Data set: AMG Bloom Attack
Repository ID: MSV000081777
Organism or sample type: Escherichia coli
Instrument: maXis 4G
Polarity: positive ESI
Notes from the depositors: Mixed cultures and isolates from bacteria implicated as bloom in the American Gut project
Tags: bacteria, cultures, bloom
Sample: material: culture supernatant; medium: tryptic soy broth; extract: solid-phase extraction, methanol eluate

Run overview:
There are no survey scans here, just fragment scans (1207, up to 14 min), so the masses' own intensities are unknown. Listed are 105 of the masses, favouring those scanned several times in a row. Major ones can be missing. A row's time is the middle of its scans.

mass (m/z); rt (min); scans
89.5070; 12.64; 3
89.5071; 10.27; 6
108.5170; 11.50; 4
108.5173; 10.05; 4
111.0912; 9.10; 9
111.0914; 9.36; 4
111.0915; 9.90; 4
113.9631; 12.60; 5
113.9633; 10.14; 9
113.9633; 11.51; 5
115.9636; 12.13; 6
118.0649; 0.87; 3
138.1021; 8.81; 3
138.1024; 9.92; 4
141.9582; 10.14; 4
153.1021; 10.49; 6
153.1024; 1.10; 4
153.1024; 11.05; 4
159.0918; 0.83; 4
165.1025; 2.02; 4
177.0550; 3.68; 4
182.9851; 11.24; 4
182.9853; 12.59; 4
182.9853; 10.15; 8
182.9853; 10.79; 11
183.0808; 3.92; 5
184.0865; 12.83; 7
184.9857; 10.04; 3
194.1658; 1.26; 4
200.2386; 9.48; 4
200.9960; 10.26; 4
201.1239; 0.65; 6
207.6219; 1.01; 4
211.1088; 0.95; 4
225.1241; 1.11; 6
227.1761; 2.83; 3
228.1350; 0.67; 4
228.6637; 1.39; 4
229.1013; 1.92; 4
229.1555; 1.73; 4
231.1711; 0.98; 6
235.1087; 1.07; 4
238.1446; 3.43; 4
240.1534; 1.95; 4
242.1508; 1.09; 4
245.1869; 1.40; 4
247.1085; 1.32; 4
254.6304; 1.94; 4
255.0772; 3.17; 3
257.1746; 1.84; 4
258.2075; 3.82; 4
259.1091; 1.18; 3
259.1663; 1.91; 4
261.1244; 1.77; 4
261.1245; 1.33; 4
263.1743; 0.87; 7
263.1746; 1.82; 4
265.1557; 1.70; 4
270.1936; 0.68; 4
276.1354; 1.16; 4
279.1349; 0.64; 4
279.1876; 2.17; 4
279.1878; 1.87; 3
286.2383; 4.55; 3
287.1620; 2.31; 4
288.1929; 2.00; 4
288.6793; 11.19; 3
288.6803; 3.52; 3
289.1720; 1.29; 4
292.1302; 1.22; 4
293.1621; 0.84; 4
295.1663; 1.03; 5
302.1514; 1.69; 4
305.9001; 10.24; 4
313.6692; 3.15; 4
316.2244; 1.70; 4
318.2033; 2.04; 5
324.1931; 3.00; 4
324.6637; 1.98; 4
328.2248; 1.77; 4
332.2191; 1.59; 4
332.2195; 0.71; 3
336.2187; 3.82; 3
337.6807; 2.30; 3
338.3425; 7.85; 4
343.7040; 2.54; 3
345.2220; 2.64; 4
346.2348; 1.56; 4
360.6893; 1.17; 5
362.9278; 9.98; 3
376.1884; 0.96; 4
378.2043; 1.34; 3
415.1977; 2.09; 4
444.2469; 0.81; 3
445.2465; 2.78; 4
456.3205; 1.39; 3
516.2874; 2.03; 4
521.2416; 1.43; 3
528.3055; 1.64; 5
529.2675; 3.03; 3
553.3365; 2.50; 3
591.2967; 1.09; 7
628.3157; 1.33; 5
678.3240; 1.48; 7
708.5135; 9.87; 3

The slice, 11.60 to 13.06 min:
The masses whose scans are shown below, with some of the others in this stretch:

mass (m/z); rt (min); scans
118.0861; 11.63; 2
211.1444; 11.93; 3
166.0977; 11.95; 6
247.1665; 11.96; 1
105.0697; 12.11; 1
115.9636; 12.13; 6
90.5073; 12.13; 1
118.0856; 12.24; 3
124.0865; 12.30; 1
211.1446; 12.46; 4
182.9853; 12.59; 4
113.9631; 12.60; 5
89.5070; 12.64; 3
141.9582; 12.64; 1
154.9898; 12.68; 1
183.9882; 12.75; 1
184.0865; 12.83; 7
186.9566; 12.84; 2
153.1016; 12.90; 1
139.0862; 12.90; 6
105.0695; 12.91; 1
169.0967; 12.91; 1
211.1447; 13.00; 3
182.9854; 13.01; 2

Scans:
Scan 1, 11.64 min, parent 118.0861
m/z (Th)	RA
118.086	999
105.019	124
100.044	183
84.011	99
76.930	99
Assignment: Composition C5H12NO2+; not identified further.

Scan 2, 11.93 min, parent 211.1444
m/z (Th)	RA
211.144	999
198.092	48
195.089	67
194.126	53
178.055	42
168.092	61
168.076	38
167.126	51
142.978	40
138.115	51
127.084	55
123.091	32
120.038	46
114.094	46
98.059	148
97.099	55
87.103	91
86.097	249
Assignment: Ion C11H19N2O2+, likely [M+H]+ of C11H18N2O2; structure open.

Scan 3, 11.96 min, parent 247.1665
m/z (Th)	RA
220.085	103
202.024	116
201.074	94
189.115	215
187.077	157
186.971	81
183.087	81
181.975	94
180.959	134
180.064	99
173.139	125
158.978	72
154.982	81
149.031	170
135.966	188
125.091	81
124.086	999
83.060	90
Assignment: Composition C12H19N6+; not identified further. A better scan would help confirm this.
Peak formulas, by exact mass:
- 83.060: C4H7N2+ (loss of C8H12N4)
- 124.086: C6H10N3+ (loss of C6H9N3)
- 189.115: C10H13N4+ (loss of C2H6N2)

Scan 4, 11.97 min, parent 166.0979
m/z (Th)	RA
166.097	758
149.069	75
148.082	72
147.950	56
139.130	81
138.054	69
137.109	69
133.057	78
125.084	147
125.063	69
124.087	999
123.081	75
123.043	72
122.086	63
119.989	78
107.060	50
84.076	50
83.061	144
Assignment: Ion C8H12N3O+, likely [M+H]+ of C8H11N3O; structure open. A better scan would help confirm this.
Chance of each structure for C8H11N3O [M+H]+:
- 0.08 N-(2,5-dimethylpyrimidin-4-yl)acetamide, CC(=O)Nc1nc(C)ncc1C (in silico)
- 0.04 CC(=O)Nc1cnc(C)nc1C (in silico)
- 0.03 CC(=O)Nc1nc(C)cnc1C (in silico)
- 0.85 none of these
Peak formulas, by exact mass:
- 83.061: C4H7N2+ (loss of C4H5NO)
- 107.060: C6H7N2+ (loss of C2H5NO)
- 124.087: C6H10N3+ (loss of C2H2O)
- 149.069: C8H9N2O+ (loss of NH3)
- 166.097: C8H12N3O+ precursor

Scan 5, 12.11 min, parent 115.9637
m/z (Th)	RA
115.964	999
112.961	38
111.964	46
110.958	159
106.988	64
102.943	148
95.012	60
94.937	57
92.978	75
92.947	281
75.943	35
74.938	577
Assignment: Reads as inorganic or metal-containing ion.

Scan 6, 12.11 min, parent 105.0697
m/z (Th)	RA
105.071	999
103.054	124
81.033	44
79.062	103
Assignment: Composition C8H9+; not identified further.

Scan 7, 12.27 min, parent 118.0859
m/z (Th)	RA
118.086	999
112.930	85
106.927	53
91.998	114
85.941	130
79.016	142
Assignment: Best ion formula, uncertain: C5H12NO2+.

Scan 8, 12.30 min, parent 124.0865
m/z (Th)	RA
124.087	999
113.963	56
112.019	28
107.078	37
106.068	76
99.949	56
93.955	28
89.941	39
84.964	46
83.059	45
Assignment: Composition C6H10N3+; not identified further. A better scan would help confirm this.

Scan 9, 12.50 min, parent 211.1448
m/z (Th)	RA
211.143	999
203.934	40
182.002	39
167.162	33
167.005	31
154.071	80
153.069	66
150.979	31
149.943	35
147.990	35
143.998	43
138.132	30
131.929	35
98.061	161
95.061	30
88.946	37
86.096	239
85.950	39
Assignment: Ion C11H19N2O2+, likely [M+H]+ of C11H18N2O2; structure open.

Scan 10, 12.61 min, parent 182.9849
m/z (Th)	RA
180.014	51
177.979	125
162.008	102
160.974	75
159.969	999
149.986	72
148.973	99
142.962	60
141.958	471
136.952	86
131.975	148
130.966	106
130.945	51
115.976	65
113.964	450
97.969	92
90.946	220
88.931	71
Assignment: Reads as inorganic or metal-containing ion.

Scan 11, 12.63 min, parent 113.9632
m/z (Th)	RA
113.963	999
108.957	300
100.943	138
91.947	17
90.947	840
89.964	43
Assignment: Reads as inorganic or metal-containing ion.

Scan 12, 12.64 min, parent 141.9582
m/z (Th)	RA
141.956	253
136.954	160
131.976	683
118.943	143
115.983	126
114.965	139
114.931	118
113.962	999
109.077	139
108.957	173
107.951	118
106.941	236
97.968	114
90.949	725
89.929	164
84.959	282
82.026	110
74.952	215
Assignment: Reads as inorganic or metal-containing ion. A better scan would help confirm this.

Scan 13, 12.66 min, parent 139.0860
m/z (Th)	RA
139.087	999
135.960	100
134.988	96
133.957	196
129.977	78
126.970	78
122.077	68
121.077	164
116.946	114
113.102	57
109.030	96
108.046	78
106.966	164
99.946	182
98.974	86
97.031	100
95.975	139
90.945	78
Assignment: Best ion formula, uncertain: C7H11N2O+. A better scan would help confirm this.

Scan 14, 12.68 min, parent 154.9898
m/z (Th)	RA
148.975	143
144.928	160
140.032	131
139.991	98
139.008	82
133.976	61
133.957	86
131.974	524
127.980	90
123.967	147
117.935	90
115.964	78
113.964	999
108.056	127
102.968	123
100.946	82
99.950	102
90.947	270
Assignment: Reads as inorganic or metal-containing ion. A better scan would help confirm this.

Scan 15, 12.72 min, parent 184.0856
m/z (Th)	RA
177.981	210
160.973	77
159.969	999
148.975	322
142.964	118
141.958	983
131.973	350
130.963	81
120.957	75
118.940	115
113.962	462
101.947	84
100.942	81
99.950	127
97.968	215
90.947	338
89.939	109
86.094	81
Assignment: Reads as inorganic or metal-containing ion.

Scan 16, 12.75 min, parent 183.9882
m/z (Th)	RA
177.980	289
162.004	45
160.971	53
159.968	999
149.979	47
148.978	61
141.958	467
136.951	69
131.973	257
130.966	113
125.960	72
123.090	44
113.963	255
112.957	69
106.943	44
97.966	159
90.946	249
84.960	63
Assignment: Reads as inorganic or metal-containing ion.

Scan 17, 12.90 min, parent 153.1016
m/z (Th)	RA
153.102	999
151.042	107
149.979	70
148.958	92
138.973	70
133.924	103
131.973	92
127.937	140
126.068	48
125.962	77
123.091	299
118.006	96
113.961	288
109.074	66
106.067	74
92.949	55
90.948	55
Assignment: Composition C8H13N2O+; not identified further. A better scan would help confirm this.

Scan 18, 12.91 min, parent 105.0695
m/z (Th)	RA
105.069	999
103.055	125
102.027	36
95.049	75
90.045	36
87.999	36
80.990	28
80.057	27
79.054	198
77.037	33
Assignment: Composition C8H9+; not identified further. A better scan would help confirm this.

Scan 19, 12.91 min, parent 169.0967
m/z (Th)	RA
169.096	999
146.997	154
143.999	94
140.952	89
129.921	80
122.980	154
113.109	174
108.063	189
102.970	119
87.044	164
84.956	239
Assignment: Best ion formula, uncertain: C8H13N2O2+. This ion alone may not settle the call.

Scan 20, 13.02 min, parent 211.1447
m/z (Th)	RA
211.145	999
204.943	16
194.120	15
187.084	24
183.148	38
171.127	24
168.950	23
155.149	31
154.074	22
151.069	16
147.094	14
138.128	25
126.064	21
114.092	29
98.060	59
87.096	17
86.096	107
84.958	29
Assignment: [M+H]+ of C11H18N2O2; a weak lead is Cyclo(proline-leucine), CC(C)CC1NC(=O)C2CCCN2C1=O or something close to it.

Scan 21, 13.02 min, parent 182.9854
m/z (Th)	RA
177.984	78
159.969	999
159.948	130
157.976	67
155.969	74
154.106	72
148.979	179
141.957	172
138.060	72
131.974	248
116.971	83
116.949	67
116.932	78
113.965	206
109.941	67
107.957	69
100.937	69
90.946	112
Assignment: Reads as inorganic or metal-containing ion. A better scan would help confirm this.

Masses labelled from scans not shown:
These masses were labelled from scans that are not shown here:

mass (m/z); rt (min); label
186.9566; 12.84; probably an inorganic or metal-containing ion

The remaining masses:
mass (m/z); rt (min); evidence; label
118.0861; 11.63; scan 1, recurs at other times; probably C5H12NO2+ (perhaps background, or a peak's tail)
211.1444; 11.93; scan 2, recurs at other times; probably C11H18N2O2 [M+H]+ (perhaps background, or a peak's tail)
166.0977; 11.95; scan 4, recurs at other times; probably C8H11N3O [M+H]+ (perhaps background, or a peak's tail)
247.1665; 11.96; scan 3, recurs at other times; probably C12H19N6+ (perhaps background, or a peak's tail)
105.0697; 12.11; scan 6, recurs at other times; probably C8H9+ (perhaps background, or a peak's tail)
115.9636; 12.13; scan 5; probably an inorganic or metal-containing ion
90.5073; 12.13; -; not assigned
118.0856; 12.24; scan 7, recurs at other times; tentatively C5H12NO2+ (perhaps background, or a peak's tail)
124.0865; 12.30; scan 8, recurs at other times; probably C6H10N3+ (perhaps background, or a peak's tail)
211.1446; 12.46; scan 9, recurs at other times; probably C11H18N2O2 [M+H]+ (perhaps background, or a peak's tail)
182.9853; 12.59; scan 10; probably an inorganic or metal-containing ion
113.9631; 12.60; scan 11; probably an inorganic or metal-containing ion
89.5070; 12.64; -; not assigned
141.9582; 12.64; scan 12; probably an inorganic or metal-containing ion
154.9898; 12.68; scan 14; probably an inorganic or metal-containing ion
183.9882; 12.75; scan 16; probably an inorganic or metal-containing ion
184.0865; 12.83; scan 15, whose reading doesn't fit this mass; not assigned
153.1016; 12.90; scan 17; probably C8H13N2O+
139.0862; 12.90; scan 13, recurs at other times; tentatively C7H11N2O+ (perhaps background, or a peak's tail)
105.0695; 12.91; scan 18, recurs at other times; probably C8H9+ (perhaps background, or a peak's tail)
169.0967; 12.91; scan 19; tentatively C8H13N2O2+
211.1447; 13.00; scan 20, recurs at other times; tentatively Cyclo(proline-leucine) or an isomer, C11H18N2O2 [M+H]+ (perhaps background, or a peak's tail)
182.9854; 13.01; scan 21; probably an inorganic or metal-containing ion